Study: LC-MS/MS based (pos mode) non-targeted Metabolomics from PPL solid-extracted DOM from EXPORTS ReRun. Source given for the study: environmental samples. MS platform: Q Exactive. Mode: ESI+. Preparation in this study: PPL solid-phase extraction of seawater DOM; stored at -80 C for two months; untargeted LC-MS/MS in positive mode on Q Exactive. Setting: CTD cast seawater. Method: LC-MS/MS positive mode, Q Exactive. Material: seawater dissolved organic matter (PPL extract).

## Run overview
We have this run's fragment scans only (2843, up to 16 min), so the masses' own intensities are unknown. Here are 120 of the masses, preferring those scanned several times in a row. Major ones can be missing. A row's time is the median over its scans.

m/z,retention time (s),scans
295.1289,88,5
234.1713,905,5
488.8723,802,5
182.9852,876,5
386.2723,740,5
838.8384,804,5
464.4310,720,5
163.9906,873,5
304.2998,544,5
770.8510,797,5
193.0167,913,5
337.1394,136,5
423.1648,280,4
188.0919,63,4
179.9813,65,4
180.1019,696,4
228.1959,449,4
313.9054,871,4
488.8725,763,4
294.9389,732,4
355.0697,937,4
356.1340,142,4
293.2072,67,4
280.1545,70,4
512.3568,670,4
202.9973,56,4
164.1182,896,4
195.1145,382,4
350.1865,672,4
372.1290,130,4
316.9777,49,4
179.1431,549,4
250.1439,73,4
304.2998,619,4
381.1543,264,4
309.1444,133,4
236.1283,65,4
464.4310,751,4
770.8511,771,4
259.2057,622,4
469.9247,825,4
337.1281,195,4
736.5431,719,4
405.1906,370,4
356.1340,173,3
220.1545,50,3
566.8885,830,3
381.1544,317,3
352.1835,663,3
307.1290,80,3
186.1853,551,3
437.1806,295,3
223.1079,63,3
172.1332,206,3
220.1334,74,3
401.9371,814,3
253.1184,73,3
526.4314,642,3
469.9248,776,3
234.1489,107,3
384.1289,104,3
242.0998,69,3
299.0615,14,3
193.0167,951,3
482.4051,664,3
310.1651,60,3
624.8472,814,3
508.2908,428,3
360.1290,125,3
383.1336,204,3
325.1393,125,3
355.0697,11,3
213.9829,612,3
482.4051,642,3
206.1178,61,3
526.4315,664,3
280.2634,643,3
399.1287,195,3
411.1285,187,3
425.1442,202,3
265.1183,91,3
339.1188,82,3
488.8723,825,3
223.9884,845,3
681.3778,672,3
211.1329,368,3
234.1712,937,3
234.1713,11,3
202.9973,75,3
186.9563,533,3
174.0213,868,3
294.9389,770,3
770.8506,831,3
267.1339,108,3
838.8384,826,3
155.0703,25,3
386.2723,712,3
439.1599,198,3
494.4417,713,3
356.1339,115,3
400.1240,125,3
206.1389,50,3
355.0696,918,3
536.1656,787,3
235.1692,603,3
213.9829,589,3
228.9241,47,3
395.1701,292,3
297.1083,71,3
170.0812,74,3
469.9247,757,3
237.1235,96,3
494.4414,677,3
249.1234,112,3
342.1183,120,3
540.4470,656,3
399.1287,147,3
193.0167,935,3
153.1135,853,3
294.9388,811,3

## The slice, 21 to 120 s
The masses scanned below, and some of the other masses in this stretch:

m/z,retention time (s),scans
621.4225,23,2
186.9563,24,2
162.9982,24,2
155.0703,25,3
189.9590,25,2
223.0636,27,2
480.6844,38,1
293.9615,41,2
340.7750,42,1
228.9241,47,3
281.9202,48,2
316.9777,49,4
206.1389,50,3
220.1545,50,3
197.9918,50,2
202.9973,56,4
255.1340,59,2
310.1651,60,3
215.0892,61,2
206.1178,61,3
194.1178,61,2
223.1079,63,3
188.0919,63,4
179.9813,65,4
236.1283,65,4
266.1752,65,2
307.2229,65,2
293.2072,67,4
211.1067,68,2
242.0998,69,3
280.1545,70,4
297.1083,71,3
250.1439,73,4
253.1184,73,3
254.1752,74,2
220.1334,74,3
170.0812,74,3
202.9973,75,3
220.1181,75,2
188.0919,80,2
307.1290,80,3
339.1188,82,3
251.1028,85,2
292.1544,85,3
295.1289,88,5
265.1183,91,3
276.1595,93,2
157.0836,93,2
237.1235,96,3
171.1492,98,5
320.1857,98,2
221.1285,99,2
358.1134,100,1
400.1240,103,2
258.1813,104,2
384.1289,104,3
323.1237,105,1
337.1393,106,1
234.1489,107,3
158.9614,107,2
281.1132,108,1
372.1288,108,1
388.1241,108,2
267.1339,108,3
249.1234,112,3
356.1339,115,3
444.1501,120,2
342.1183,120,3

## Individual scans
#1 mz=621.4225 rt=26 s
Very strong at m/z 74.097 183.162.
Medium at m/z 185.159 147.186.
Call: Low-mass fragments fit 74.097 C4H12N+. Candidate ion formulas, none certain: C33H57N4O7+, score 0.09. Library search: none.

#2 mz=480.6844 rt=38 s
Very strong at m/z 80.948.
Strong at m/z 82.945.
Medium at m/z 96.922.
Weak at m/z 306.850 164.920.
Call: Reads as inorganic or metal-containing ion. Estimated probability 0.80.

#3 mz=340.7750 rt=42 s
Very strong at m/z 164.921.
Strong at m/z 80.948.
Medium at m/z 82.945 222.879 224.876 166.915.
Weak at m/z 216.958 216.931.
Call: Reads as inorganic or metal-containing ion. Estimated probability 0.80.

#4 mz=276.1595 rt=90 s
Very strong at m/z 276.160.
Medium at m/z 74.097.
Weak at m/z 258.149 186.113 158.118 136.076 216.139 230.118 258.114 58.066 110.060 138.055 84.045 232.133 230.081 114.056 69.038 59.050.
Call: The ion is C16H22NO3+. Estimated probability 0.99.
Assigned peaks:
- 58.066 = C3H8N+
- 59.050 = C3H7O+
- 74.097 = C4H12N+
- 84.045 = C4H6NO+ (loss of C12H16O2)
- 110.060 = C6H8NO+ (loss of C10H14O2)
- 114.056 = C5H8NO2+ (loss of C11H14O)
- 136.076 = C8H10NO+ (loss of C8H12O2)
- 138.055 = C7H8NO2+ (loss of C9H14O)
- 158.118 = C8H16NO2+ (loss of C8H6O)
- 186.113 = C9H16NO3+ (loss of C7H6)
- 216.139 = C14H18NO+ (loss of C2H4O2)
- 230.118 = C14H16NO2+ (loss of C2H6O)
- 258.149 = C16H20NO2+ (loss of H2O)
- 276.160 = C16H22NO3+ precursor

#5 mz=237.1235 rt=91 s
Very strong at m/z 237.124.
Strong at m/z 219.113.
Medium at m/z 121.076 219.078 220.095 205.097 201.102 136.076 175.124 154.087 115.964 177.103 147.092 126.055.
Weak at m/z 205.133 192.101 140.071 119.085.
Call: The ion is C12H17N2O3+. Estimated probability 0.98.
Assigned peaks:
- 119.085 = C9H11+ (loss of C3H6N2O3)
- 121.076 = C7H9N2+ (loss of C5H8O3)
- 126.055 = C6H8NO2+ (loss of C6H9NO)
- 136.076 = C8H10NO+ (loss of C4H7NO2)
- 140.071 = C7H10NO2+ (loss of C5H7NO)
- 147.092 = C9H11N2+ (loss of C3H6O3)
- 154.087 = C8H12NO2+ (loss of C4H5NO)
- 175.124 = C11H15N2+ (loss of CH2O3)
- 177.103 = C10H13N2O+ (loss of C2H4O2)
- 201.102 = C12H13N2O+ (loss of 2 H2O)
- 205.097 = C11H13N2O2+ (loss of CH4O)
- 219.113 = C12H15N2O2+ (loss of H2O)
- 237.124 = C12H17N2O3+ precursor

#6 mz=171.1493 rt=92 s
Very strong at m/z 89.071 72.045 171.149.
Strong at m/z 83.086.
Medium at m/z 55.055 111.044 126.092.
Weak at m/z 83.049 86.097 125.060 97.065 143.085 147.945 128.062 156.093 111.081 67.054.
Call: C9H19N2O+; most likely C9H18N2O as [M+H]+. No structure assigned. Estimated probability 0.95.
Assigned peaks:
- 55.055 = C4H7+ (loss of C5H12N2O)
- 72.045 = C3H6NO+ (loss of C6H13N)
- 83.049 = C5H7O+ (loss of C4H12N2)
- 83.086 = C6H11+ (loss of C3H8N2O)
- 89.071 = C3H9N2O+ (loss of C6H10)
- 126.092 = C7H12NO+ (loss of C2H7N)
- 171.149 = C9H19N2O+ precursor
Ranked candidates for C9H18N2O [M+H]+:
- 3-Cyclohexyl-1,1-dimethylurea, CN(C)C(=O)NC1CCCCC1: 43%
- other: 57%

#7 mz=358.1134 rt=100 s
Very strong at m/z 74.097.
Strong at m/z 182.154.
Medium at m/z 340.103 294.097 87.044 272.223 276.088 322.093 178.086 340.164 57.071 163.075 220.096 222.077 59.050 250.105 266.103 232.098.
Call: Tentative composition C15H20NO9+. Estimated probability 0.80.
Assigned peaks:
- 57.071 = C4H9+
- 59.050 = C3H7O+
- 74.097 = C4H12N+
- 87.044 = C4H7O2+
- 178.086 = C10H12NO2+ (loss of C5H8O7)
- 222.077 = C11H12NO4+ (loss of C4H8O5)
- 232.098 = C13H14NO3+ (loss of C2H6O6)
- 266.103 = C13H16NO5+ (loss of C2H4O4)
- 276.088 = C14H14NO5+
- 322.093 = C15H16NO7+ (loss of 2 H2O)
- 340.103 = C15H18NO8+ (loss of H2O)

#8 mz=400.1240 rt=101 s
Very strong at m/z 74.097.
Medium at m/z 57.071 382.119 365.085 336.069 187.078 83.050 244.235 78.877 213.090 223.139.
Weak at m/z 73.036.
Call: Low-mass fragments fit 83.050 C5H7O+, 74.097 C4H12N+. No formula scored well. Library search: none.

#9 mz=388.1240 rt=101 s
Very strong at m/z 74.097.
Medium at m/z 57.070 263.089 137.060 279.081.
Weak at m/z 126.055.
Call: Tentative composition C16H22NO10+. Another ion of the same compound would help confirm this. Estimated probability 0.85.
Assigned peaks:
- 57.070 = C4H9+
- 74.097 = C4H12N+
- 126.055 = C6H8NO2+
- 137.060 = C8H9O2+

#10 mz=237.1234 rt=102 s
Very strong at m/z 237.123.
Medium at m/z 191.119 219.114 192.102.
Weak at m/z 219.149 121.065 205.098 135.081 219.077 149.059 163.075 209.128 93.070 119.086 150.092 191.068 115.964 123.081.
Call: C12H17N2O3+; most likely C12H16N2O3 as [M+H]+. No structure assigned. Estimated probability 0.71.
Assigned peaks:
- 93.070 = C7H9+ (loss of C5H8N2O3)
- 119.086 = C9H11+ (loss of C3H6N2O3)
- 121.065 = C8H9O+ (loss of C4H8N2O2)
- 123.081 = C8H11O+ (loss of C4H6N2O2)
- 135.081 = C9H11O+ (loss of C3H6N2O2)
- 149.059 = C9H9O2+ (loss of C3H8N2O)
- 150.092 = C9H12NO+ (loss of C3H5NO2)
- 163.075 = C10H11O2+ (loss of C2H6N2O)
- 191.119 = C11H15N2O+ (loss of CH2O2)
- 192.102 = C11H14NO2+ (loss of CH3NO)
- 205.098 = C11H13N2O2+ (loss of CH4O)
- 219.114 = C12H15N2O2+ (loss of H2O)
- 237.123 = C12H17N2O3+ precursor
Ranked candidates for C12H16N2O3 [M+H]+:
- Cyclobarbital, CCC1(C2=CCCCC2)C(=O)NC(=O)NC1=O: 30%
- other: 70%

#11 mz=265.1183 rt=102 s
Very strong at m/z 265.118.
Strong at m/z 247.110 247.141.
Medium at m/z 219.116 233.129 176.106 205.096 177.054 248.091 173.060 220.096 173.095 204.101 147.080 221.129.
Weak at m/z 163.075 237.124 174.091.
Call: The ion is C13H17N2O4+. A better scan would help confirm this.

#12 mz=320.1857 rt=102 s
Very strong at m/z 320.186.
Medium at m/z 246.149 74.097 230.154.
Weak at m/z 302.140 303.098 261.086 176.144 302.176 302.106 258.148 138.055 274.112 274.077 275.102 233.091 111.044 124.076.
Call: The ion is C18H26NO4+. Estimated probability 0.96.
Assigned peaks:
- 74.097 = C4H12N+
- 111.044 = C6H7O2+
- 124.076 = C7H10NO+ (loss of C11H16O3)
- 138.055 = C7H8NO2+ (loss of C11H18O2)
- 176.144 = C12H18N+ (loss of C6H8O4)
- 230.154 = C15H20NO+ (loss of C3H6O3)
- 246.149 = C15H20NO2+ (loss of C3H6O2)
- 302.176 = C18H24NO3+ (loss of H2O)
- 320.186 = C18H26NO4+ precursor

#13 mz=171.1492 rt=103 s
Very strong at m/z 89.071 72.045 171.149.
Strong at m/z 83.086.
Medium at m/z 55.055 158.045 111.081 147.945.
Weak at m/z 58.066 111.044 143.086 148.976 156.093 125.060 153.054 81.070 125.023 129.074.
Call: C9H19N2O+; most likely C9H18N2O as [M+H]+. No structure assigned. Estimated probability 0.88.
Assigned peaks:
- 55.055 = C4H7+ (loss of C5H12N2O)
- 58.066 = C3H8N+ (loss of C6H11NO)
- 72.045 = C3H6NO+ (loss of C6H13N)
- 83.086 = C6H11+ (loss of C3H8N2O)
- 89.071 = C3H9N2O+ (loss of C6H10)
- 111.081 = C7H11O+ (loss of C2H8N2)
- 171.149 = C9H19N2O+ precursor
Ranked candidates for C9H18N2O [M+H]+:
- 3-Cyclohexyl-1,1-dimethylurea, CN(C)C(=O)NC1CCCCC1: 14%
- other: 86%

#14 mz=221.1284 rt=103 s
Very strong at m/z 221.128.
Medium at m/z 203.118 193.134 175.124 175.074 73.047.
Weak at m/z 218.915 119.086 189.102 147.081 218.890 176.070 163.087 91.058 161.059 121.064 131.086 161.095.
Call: The ion is C12H17N2O2+. Estimated probability 0.98.
Assigned peaks:
- 119.086 = C9H11+ (loss of C3H6N2O2)
- 121.064 = C8H9O+ (loss of C4H8N2O)
- 131.086 = C10H11+ (loss of C2H6N2O2)
- 147.081 = C10H11O+ (loss of C2H6N2O)
- 163.087 = C9H11N2O+ (loss of C3H6O)
- 175.124 = C11H15N2+ (loss of CH2O2)
- 176.070 = C10H10NO2+ (loss of C2H7N)
- 189.102 = C11H13N2O+ (loss of CH4O)
- 193.134 = C11H17N2O+ (loss of CO)
- 203.118 = C12H15N2O+ (loss of H2O)
- 221.128 = C12H17N2O2+ precursor

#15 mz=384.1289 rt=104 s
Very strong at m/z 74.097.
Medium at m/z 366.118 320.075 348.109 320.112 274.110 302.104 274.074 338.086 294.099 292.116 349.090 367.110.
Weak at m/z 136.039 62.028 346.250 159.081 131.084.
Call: Tentative composition C17H22NO9+. A better scan would help confirm this. Estimated probability 0.85.
Assigned peaks:
- 74.097 = C4H12N+
- 136.039 = C7H6NO2+
- 159.081 = C11H11O+
- 294.099 = C14H16NO6+ (loss of C3H6O3)
- 348.109 = C17H18NO7+ (loss of 2 H2O)

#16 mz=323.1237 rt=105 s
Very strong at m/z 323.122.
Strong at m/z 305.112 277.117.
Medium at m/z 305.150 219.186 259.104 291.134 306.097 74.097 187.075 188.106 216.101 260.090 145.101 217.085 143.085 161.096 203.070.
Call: Low-mass fragments fit 161.096 C11H13O+, 74.097 C4H12N+. No formula scored well. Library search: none.

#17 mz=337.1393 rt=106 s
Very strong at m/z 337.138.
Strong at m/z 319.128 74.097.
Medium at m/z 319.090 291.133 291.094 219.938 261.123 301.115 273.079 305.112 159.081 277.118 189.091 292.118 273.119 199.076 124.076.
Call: Tentative composition C16H21N2O6+. A better scan would help confirm this.

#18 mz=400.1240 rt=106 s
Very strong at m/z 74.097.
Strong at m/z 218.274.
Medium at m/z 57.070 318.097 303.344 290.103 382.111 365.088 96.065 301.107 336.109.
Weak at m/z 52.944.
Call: Low-mass fragments fit 74.097 C4H12N+, 57.070 C4H9+. No formula scored well. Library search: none.

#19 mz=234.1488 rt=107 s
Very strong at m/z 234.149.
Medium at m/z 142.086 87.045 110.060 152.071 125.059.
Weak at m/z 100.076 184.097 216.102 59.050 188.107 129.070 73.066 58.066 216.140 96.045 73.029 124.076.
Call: The ion is C14H20NO2+. Estimated probability 0.94.
Assigned peaks:
- 58.066 = C3H8N+ (loss of C11H12O2)
- 59.050 = C3H7O+ (loss of C11H13NO)
- 73.029 = C3H5O2+ (loss of C11H15N)
- 73.066 = C4H9O+ (loss of C10H11NO)
- 87.045 = C4H7O2+ (loss of C10H13N)
- 96.045 = C5H6NO+ (loss of C9H14O)
- 100.076 = C5H10NO+ (loss of C9H10O)
- 110.060 = C6H8NO+ (loss of C8H12O)
- 124.076 = C7H10NO+ (loss of C7H10O)
- 125.059 = C7H9O2+ (loss of C7H11N)
- 129.070 = C10H9+ (loss of C4H11NO2)
- 142.086 = C7H12NO2+ (loss of C7H8)
- 152.071 = C8H10NO2+ (loss of C6H10)
- 188.107 = C12H14NO+ (loss of C2H6O)
- 216.140 = C14H18NO+ (loss of H2O)
- 234.149 = C14H20NO2+ precursor

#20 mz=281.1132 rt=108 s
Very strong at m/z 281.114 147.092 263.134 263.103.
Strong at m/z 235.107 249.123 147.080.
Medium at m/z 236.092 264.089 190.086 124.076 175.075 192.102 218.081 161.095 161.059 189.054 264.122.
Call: The ion is C13H17N2O5+. Estimated probability 1.00.
Assigned peaks:
- 124.076 = C7H10NO+ (loss of C6H7NO4)
- 147.080 = C10H11O+ (loss of C3H6N2O4)
- 147.092 = C9H11N2+ (loss of C4H6O5)
- 161.059 = C10H9O2+ (loss of C3H8N2O3)
- 175.075 = C11H11O2+ (loss of C2H6N2O3)
- 190.086 = C11H12NO2+ (loss of C2H5NO3)
- 192.102 = C11H14NO2+ (loss of C2H3NO3)
- 218.081 = C12H12NO3+ (loss of CH5NO2)
- 236.092 = C12H14NO4+ (loss of CH3NO)
- 263.103 = C13H15N2O4+ (loss of H2O)
- 281.114 = C13H17N2O5+ precursor

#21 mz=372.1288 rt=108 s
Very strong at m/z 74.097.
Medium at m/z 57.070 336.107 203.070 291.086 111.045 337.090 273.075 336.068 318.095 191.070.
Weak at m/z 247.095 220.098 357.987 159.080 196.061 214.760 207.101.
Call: C16H22NO9+; most likely C16H21NO9 as [M+H]+. No structure assigned. A better scan would help confirm this. Estimated probability 0.77.
Assigned peaks:
- 57.070 = C4H9+
- 74.097 = C4H12N+
- 111.045 = C6H7O2+
- 159.080 = C11H11O+
- 191.070 = C11H11O3+ (loss of C5H11NO6)
- 196.061 = C9H10NO4+ (loss of C7H12O5)
- 220.098 = C12H14NO3+ (loss of C4H8O6)

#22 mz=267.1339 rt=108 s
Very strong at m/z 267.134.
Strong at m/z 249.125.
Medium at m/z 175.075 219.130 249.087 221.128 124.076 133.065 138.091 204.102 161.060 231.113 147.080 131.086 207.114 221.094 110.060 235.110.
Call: Tentative composition C13H19N2O4+. Estimated probability 0.85.
Assigned peaks:
- 110.060 = C6H8NO+ (loss of C7H11NO3)
- 124.076 = C7H10NO+ (loss of C6H9NO3)
- 131.086 = C10H11+ (loss of C3H8N2O4)
- 133.065 = C9H9O+ (loss of C4H10N2O3)
- 138.091 = C8H12NO+ (loss of C5H7NO3)
- 147.080 = C10H11O+ (loss of C3H8N2O3)
- 161.060 = C10H9O2+ (loss of C3H10N2O2)
- 204.102 = C12H14NO2+ (loss of CH5NO2)
- 207.114 = C11H15N2O2+ (loss of C2H4O2)
- 231.113 = C13H15N2O2+ (loss of 2 H2O)
- 249.125 = C13H17N2O3+ (loss of H2O)
- 267.134 = C13H19N2O4+ precursor

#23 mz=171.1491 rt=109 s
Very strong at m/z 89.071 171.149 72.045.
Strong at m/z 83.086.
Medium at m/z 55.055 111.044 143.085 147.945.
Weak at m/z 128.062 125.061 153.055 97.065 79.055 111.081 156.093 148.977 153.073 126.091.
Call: C9H19N2O+; most likely C9H18N2O as [M+H]+. No structure assigned. Estimated probability 0.88.
Assigned peaks:
- 55.055 = C4H7+ (loss of C5H12N2O)
- 72.045 = C3H6NO+ (loss of C6H13N)
- 79.055 = C6H7+
- 83.086 = C6H11+ (loss of C3H8N2O)
- 89.071 = C3H9N2O+ (loss of C6H10)
- 97.065 = C6H9O+ (loss of C3H10N2)
- 171.149 = C9H19N2O+ precursor
Ranked candidates for C9H18N2O [M+H]+:
- 3-Cyclohexyl-1,1-dimethylurea, CN(C)C(=O)NC1CCCCC1: 14%
- other: 86%

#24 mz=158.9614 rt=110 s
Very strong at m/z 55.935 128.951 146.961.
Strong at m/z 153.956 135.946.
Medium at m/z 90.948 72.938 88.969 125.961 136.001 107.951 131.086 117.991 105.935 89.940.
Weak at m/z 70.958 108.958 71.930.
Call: Reads as salt cluster ion. Estimated probability 0.80.

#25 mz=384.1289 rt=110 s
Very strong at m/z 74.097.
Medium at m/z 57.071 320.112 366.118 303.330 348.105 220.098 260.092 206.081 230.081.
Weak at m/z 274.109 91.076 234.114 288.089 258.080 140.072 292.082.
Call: C17H22NO9+; most likely C17H21NO9 as [M+H]+. No structure assigned. A better scan would help confirm this. Estimated probability 0.77.
Assigned peaks:
- 57.071 = C4H9+
- 74.097 = C4H12N+
- 91.076 = C4H11O2+
- 206.081 = C11H12NO3+ (loss of C6H10O6)
- 220.098 = C12H14NO3+ (loss of C5H8O6)
- 230.081 = C13H12NO3+ (loss of C4H10O6)
- 234.114 = C13H16NO3+ (loss of C4H6O6)
- 260.092 = C14H14NO4+ (loss of C3H8O5)
- 274.109 = C15H16NO4+ (loss of C2H6O5)
- 320.112 = C13H20O9+•
Ranked candidates for C17H21NO9 [M+H]+:
- CC(=O)OC1C(=O)NC2OC(=O)C34CC(=O)OC3C(O)C(O)(C(C)(C)C)C214: 12%
- other: 88%

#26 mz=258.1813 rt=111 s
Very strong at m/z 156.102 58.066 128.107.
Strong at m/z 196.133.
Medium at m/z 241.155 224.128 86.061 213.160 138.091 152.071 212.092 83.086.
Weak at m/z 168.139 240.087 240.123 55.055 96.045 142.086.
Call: The ion is C12H24N3O3+. Estimated probability 0.99.
Assigned peaks:
- 58.066 = C3H8N+
- 83.086 = C6H11+ (loss of C6H13N3O3)
- 86.061 = C4H8NO+ (loss of C8H16N2O2)
- 128.107 = C7H14NO+ (loss of C5H10N2O2)
- 138.091 = C8H12NO+ (loss of C4H12N2O2)
- 156.102 = C8H14NO2+ (loss of C4H10N2O)
- 168.139 = C10H18NO+ (loss of C2H6N2O2)
- 196.133 = C11H18NO2+ (loss of CH6N2O)
- 213.160 = C11H21N2O2+ (loss of CH3NO)
- 241.155 = C12H21N2O3+ (loss of NH3)

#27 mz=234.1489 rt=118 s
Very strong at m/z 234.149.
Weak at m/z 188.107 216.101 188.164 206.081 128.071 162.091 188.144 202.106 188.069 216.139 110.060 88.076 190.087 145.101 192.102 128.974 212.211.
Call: The ion is C14H20NO2+. Estimated probability 0.94.
Assigned peaks:
- 88.076 = C4H10NO+ (loss of C10H10O)
- 110.060 = C6H8NO+ (loss of C8H12O)
- 128.071 = C6H10NO2+ (loss of C8H10)
- 145.101 = C11H13+ (loss of C3H7NO2)
- 162.091 = C10H12NO+ (loss of C4H8O)
- 188.107 = C12H14NO+ (loss of C2H6O)
- 188.144 = C13H18N+ (loss of CH2O2)
- 190.087 = C11H12NO2+ (loss of C3H8)
- 192.102 = C11H14NO2+ (loss of C3H6)
- 216.139 = C14H18NO+ (loss of H2O)
- 234.149 = C14H20NO2+ precursor

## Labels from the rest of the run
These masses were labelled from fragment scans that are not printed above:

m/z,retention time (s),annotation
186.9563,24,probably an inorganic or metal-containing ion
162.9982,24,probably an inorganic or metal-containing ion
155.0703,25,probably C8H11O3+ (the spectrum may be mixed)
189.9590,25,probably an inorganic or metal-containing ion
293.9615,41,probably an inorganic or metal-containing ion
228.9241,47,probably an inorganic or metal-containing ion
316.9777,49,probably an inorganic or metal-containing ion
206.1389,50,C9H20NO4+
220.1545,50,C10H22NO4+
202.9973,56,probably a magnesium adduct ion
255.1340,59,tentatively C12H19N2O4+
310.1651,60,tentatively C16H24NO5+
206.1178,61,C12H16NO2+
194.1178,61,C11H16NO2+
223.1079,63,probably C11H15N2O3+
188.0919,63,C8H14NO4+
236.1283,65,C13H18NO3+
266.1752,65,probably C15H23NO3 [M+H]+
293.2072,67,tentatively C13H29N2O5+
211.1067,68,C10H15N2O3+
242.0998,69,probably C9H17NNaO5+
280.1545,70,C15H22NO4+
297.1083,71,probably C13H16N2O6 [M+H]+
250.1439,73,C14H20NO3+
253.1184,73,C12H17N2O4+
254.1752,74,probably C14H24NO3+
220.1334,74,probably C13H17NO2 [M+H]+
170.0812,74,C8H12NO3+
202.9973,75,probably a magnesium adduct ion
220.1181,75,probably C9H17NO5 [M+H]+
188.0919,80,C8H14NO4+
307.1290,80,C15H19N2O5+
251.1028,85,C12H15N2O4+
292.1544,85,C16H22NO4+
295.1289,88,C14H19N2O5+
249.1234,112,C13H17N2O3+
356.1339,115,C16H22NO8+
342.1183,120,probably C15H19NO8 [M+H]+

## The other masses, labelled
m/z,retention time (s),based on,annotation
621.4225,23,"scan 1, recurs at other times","unassigned (perhaps background, or a peak's tail)"
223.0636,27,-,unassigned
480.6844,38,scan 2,probably an inorganic or metal-containing ion
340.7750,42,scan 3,probably an inorganic or metal-containing ion
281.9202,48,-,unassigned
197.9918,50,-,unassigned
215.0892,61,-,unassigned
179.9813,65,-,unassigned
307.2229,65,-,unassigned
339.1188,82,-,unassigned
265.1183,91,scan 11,probably C13H17N2O4+
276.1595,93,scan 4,C16H22NO3+
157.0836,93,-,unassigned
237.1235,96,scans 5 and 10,probably C12H16N2O3 [M+H]+
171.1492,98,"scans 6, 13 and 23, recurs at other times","probably C9H18N2O [M+H]+ (perhaps background, or a peak's tail)"
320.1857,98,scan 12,C18H26NO4+
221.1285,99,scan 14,C12H17N2O2+
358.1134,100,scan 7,tentatively C15H20NO9+
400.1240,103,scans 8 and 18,unassigned
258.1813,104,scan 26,C12H24N3O3+
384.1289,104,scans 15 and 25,probably C17H21NO9 [M+H]+
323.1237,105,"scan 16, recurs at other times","unassigned (perhaps background, or a peak's tail)"
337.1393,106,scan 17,tentatively C16H21N2O6+
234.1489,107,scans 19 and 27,C14H20NO2+
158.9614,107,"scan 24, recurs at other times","probably a salt cluster ion (perhaps background, or a peak's tail)"
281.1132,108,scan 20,C13H17N2O5+
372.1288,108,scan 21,probably C16H21NO9 [M+H]+
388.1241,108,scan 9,tentatively C16H22NO10+
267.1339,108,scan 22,tentatively C13H19N2O4+
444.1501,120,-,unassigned